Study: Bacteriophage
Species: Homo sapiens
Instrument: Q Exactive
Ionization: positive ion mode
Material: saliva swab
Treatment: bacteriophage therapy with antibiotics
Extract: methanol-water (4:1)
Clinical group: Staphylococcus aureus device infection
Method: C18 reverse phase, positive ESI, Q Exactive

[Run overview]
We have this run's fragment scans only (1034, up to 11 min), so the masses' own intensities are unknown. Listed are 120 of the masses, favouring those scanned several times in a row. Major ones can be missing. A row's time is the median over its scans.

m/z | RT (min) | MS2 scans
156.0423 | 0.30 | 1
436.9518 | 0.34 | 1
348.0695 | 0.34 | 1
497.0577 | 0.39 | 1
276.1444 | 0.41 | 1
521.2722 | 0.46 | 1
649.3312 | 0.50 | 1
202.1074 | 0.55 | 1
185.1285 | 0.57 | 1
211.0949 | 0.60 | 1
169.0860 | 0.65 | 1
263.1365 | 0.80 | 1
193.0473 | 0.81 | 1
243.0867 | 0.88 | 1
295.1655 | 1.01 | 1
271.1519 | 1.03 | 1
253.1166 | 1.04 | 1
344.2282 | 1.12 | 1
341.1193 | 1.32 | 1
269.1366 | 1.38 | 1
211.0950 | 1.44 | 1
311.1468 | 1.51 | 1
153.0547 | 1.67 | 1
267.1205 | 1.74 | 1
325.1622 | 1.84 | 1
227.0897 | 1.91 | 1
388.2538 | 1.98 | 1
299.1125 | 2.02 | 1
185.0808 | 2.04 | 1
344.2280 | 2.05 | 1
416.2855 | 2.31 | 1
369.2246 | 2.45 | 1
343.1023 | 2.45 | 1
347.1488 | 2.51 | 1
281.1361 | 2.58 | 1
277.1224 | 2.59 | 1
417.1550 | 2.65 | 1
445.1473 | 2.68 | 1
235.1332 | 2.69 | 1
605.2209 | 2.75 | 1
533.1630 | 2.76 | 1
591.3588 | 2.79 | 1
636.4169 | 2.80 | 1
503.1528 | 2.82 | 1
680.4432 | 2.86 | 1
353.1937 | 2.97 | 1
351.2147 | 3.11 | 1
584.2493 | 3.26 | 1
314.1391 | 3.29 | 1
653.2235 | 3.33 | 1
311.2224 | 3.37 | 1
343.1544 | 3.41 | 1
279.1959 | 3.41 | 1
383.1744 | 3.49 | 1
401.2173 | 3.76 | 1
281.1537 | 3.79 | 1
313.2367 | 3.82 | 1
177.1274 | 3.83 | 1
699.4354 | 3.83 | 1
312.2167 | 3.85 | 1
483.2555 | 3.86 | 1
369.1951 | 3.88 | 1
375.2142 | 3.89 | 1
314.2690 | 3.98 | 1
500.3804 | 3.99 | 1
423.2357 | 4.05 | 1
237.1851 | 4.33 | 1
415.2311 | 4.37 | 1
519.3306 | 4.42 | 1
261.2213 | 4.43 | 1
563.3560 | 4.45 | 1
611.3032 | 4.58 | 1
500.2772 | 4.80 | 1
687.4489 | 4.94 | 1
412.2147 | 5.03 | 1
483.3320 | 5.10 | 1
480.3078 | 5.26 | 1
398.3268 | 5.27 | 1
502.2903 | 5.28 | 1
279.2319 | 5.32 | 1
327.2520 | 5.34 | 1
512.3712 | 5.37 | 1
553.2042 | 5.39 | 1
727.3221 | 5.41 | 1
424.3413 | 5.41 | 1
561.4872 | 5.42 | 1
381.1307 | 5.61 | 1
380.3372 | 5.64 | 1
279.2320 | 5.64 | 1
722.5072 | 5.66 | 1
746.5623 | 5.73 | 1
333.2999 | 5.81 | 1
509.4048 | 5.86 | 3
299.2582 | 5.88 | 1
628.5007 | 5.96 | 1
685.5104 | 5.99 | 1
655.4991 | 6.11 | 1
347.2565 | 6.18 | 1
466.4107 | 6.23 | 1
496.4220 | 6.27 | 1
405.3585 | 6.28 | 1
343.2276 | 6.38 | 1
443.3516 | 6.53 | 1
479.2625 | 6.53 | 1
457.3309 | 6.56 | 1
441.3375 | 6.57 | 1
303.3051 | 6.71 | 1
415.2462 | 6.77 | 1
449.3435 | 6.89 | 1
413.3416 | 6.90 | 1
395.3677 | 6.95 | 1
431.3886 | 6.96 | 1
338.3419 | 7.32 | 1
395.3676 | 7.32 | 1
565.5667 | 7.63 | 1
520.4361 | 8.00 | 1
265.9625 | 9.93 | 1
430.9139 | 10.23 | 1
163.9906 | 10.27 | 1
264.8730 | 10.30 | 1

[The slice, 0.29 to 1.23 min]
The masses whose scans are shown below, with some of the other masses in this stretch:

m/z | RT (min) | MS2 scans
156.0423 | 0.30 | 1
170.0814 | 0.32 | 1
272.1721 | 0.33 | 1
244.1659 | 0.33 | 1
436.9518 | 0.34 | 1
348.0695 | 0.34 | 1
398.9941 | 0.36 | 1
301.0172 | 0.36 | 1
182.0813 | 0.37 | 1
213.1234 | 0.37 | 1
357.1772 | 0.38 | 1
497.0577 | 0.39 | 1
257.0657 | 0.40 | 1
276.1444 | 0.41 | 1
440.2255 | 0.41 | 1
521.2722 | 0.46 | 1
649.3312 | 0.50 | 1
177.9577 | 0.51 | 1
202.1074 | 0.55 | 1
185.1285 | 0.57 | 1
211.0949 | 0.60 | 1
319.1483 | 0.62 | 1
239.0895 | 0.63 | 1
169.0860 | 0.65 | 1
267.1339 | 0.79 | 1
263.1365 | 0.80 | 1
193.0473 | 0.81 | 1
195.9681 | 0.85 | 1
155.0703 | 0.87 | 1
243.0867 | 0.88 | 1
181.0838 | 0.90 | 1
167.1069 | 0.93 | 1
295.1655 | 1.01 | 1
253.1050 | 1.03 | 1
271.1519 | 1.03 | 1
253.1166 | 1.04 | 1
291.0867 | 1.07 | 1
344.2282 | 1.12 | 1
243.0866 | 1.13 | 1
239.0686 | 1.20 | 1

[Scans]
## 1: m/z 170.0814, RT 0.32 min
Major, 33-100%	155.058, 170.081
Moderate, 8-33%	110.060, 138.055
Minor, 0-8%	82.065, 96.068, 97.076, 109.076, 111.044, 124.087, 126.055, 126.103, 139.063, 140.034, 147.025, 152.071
Ion formula C8H12NO3+; adduct and structure open. Estimated probability 1.00. Likely class: Phenols.
Assigned peaks:
170.081 precursor
155.058 C7H9NO3+•
152.071 C8H10NO2+ (H2O lost)
140.034 C6H6NO3+ (C2H6 lost)
139.063 C7H9NO2+•
138.055 C7H8NO2+ (CH4O lost)
126.055 C6H8NO2+ (C2H4O lost)
111.044 C6H7O2+ (C2H5NO lost)
110.060 C6H8NO+ (C2H4O2 lost)

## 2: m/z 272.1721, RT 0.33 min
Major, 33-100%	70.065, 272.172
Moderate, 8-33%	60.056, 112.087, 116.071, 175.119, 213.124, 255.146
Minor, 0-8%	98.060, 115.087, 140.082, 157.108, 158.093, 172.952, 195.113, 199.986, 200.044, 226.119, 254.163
Tentative: Prolylarginine (C11H21N5O3, [M+H]+), N=C(N)NCCCC(NC(=O)C1CCCN1)C(=O)O, or a close isomer.
Assigned peaks:
272.172 precursor
255.146 C11H19N4O3+ (NH3 lost)
226.119 C10H16N3O3+ (CH6N2 lost)
213.124 C10H17N2O3+ (CH5N3 lost)
195.113 C10H15N2O2+ (CH7N3O lost)
175.119 C6H15N4O2+ (C5H7NO lost)
158.093 C6H12N3O2+
157.108 C6H13N4O+
140.082 C6H10N3O+
116.071 C5H10NO2+
115.087 C5H11N2O+
112.087 C5H10N3+
98.060 C5H8NO+
70.065 C4H8N+

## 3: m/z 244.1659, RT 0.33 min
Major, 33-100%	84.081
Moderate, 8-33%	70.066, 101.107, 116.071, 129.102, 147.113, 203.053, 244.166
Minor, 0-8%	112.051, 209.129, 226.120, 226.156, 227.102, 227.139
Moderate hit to Lysylproline, NCCCCC(N)C(=O)N1CCCC1C(=O)O; C11H21N3O3 as [M+H]+. The formula is firmer than the structure. Compound class: Organic acids and derivatives > Carboxylic acids and derivatives.
Assigned peaks:
244.166 precursor
227.139 C11H19N2O3+ (NH3 lost)
226.156 C11H20N3O2+ (H2O lost)
209.129 C11H17N2O2+ (H2O + NH3 lost)
147.113 C6H15N2O2+ (C5H7NO lost)
129.102 C6H13N2O+
116.071 C5H10NO2+
112.051 C4H6N3O+
101.107 C5H13N2+
84.081 C5H10N+
70.066 C4H8N+

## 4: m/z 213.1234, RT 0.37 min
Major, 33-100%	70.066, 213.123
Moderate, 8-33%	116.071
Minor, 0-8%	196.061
Ion formula C10H17N2O3+; adduct and structure open. Estimated probability 1.00. Likely class: Carboxylic acids and derivatives.
Assigned peaks:
213.123 precursor
116.071 C5H10NO2+ (C5H7NO lost)
70.066 C4H8N+

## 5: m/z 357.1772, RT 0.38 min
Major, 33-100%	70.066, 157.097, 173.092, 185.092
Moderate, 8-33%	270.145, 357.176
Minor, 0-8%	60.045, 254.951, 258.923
Likely formula C15H24N4O6 ([M+H]+, ion C15H25N4O6+). Estimated probability 1.00. Likely class: Polypeptides.
Ranked candidates for C15H24N4O6 [M+H]+:
NC(CO)C(=O)N1CCCC1C(=O)N1CCCC1C(=O)NCC(=O)O (in silico) (0.21)
something else (0.79)
Assigned peaks:
357.176 precursor
270.145 C12H20N3O4+ (C3H5NO2 lost)
185.092 C8H13N2O3+
173.092 C7H13N2O3+
157.097 C7H13N2O2+
70.066 C4H8N+
60.045 C2H6NO+

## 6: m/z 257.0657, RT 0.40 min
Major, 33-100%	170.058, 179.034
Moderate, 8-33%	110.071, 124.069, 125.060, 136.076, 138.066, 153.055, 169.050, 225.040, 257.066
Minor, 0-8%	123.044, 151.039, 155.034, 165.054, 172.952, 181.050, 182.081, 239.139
Likely formula C11H12O7 ([M+H]+, ion C11H13O7+). Estimated probability 0.72.
Assigned peaks:
257.066 precursor
225.040 C10H9O6+ (CH4O lost)
181.050 C9H9O4+ (C2H4O3 lost)
179.034 C9H7O4+ (C2H6O3 lost)
170.058 C8H10O4+•
169.050 C8H9O4+ (C3H4O3 lost)
165.054 C9H9O3+ (C2H4O4 lost)
155.034 C7H7O4+
153.055 C8H9O3+
151.039 C8H7O3+
125.060 C7H9O2+
123.044 C7H7O2+

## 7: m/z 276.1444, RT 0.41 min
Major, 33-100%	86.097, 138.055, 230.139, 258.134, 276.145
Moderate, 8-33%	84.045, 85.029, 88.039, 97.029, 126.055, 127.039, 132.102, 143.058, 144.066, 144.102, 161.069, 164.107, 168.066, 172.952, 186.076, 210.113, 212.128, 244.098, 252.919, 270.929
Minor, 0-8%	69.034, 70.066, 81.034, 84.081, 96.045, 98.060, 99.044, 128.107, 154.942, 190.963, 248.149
Ion formula C12H22NO6+; adduct and structure open. Estimated probability 1.00.
Ranked candidates for C12H23NO7 [M+H-H2O]+:
CC(C)CC(NC(C=O)C(O)C(O)C(O)CO)C(=O)O (0.25)
CC(C)CC(NCC(=O)C(O)C(O)C(O)CO)C(=O)O (0.06)
something else (0.69)
Assigned peaks:
276.145 precursor
258.134 C12H20NO5+ (H2O lost)
248.149 C11H22NO5+ (CO lost)
230.139 C11H20NO4+ (CH2O2 lost)
212.128 C11H18NO3+ (CH2O2 + H2O lost)
210.113 C11H16NO3+
186.076 C8H12NO4+ (C4H10O2 lost)
164.107 C10H14NO+
144.102 C7H14NO2+
144.066 C6H10NO3+
138.055 C7H8NO2+
132.102 C6H14NO2+
128.107 C7H14NO+
127.039 C6H7O3+
126.055 C6H8NO2+
99.044 C5H7O2+
98.060 C5H8NO+
97.029 C5H5O2+
96.045 C5H6NO+
88.039 C3H6NO2+
86.097 C5H12N+
85.029 C4H5O2+
84.081 C5H10N+
84.045 C4H6NO+
81.034 C5H5O+
70.066 C4H8N+
69.034 C4H5O+

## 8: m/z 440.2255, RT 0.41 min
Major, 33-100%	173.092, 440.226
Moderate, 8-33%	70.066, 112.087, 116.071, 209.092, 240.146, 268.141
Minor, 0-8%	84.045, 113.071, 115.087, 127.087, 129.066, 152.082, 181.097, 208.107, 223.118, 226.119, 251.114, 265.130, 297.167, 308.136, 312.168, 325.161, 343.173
Likely formula C18H29N7O6 ([M+H]+, ion C18H30N7O6+). Estimated probability 1.00.
Ranked candidates for C18H29N7O6 [M+H]+:
N=C(N)NCCCC(NC(=O)C1CCC(=O)N1)C(=O)NCC(=O)N1CCCC1C(=O)O (in silico) (0.21)
something else (0.79)
Assigned peaks:
440.226 precursor
343.173 C13H23N6O5+ (C5H7NO lost)
325.161 C13H21N6O4+
297.167 C12H21N6O3+
268.141 C11H18N5O3+
251.114 C11H15N4O3+
240.146 C10H18N5O2+
226.119 C10H16N3O3+
223.118 C9H19O6+
209.092 C10H13N2O3+
208.107 C10H14N3O2+
181.097 C9H13N2O2+
173.092 C7H13N2O3+
152.082 C7H10N3O+
129.066 C5H9N2O2+
127.087 C6H11N2O+
116.071 C5H10NO2+
115.087 C5H11N2O+
113.071 C5H9N2O+
112.087 C5H10N3+
84.045 C4H6NO+
70.066 C4H8N+

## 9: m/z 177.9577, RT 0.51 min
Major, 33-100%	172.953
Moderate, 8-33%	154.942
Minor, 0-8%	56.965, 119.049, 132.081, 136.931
Likely inorganic or metal-containing ion. Estimated probability 0.80.

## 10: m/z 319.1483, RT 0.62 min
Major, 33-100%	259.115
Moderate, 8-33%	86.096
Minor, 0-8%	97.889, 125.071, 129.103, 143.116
Fragments with one fitting formula: 129.103 C6H13N2O+, 86.096 C5H12N+. Ranked ion formulas (unconfirmed): C17H23N2O2S+, score 0.22. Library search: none.

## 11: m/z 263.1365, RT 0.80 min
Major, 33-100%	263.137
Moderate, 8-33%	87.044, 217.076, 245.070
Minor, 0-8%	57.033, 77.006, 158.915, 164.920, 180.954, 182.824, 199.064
Ion formula probably C12H20N2NaO3+. Another ion of the same compound would help confirm this.

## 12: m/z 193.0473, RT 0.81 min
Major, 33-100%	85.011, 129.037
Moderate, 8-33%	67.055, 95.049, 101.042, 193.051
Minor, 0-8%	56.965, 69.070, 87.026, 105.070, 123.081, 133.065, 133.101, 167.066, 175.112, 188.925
Ion formula C8H10NaO4+; adduct and structure open. Another ion of the same compound would help confirm this. Some main peaks are unassigned, so the spectrum may be mixed.

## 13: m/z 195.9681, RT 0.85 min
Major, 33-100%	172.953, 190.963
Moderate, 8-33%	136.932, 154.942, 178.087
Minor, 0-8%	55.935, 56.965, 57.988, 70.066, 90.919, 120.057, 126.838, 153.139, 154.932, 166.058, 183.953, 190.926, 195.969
Likely inorganic or metal-containing ion. Estimated probability 0.80.

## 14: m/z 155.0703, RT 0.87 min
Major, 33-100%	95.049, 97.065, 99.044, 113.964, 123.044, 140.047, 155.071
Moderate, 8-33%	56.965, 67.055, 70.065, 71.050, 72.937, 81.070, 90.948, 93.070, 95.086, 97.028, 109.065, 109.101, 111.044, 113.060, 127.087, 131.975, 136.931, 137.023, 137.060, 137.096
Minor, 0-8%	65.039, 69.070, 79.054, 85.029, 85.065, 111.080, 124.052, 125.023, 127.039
Neutral losses: CH4O to 123.044, C2H2O to 113.060, CH2O2 to 109.065, C2H4O2 to 95.049. Fragments with one fitting formula: 127.039 C6H7O3+, 125.023 C6H5O3+, 123.044 C7H7O2+, 113.060 C6H9O2+, 111.080 C7H11O+, 111.044 C6H7O2+, 109.065 C7H9O+, 99.044 C5H7O2+, 97.065 C6H9O+, 97.028 C5H5O2+, 95.086 C7H11+, 95.049 C6H7O+, 93.070 C7H9+, 85.065 C5H9O+, 81.070 C6H9+, 71.050 C4H7O+, 69.070 C5H9+, 67.055 C5H7+. No formula scored well. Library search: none.

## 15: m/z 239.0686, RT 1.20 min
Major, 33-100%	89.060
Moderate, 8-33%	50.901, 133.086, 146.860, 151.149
Fragments with one fitting formula: 133.086 C6H13O3+, 89.060 C4H9O2+. Commonly read as 133.086 (polyethylene glycol unit), 89.060 (polyethylene glycol unit), though other structures fit. No formula scored well. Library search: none.

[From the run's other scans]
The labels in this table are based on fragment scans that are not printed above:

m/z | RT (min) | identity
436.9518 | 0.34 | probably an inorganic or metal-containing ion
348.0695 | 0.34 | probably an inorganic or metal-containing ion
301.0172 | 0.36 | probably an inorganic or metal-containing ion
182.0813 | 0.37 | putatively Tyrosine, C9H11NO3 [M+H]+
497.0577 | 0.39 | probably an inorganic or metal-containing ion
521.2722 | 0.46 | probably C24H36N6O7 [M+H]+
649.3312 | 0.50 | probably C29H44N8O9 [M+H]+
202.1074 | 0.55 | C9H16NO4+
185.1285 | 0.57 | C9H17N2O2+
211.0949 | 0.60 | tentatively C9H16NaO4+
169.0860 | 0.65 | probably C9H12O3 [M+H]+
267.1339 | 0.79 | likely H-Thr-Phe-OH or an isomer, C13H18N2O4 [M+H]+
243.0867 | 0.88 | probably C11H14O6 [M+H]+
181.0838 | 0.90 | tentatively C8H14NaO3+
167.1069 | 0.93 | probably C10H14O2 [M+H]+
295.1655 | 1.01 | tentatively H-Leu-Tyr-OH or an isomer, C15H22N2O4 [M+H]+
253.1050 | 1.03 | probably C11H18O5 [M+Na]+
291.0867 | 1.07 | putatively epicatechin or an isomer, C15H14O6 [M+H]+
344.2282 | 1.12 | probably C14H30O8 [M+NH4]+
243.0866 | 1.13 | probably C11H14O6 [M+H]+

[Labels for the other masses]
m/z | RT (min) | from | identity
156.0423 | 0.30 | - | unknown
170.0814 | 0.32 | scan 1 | C8H12NO3+
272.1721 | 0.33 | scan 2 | tentatively Prolylarginine or an isomer, C11H21N5O3 [M+H]+
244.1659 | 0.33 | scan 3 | tentatively Lysylproline or an isomer, C11H21N3O3 [M+H]+
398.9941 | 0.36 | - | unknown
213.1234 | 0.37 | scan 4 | C10H17N2O3+
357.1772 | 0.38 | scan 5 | probably C15H24N4O6 [M+H]+
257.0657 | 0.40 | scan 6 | probably C11H12O7 [M+H]+
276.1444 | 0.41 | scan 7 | C12H22NO6+
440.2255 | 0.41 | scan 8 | probably C18H29N7O6 [M+H]+
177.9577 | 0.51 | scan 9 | probably an inorganic or metal-containing ion
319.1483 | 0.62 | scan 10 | unknown
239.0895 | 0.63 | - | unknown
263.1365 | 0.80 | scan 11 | tentatively C12H20N2NaO3+
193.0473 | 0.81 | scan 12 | probably C8H10NaO4+ (the spectrum may be mixed)
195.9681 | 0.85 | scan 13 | probably an inorganic or metal-containing ion
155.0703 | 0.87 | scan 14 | unknown
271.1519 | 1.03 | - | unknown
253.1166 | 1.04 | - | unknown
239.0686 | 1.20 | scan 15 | unknown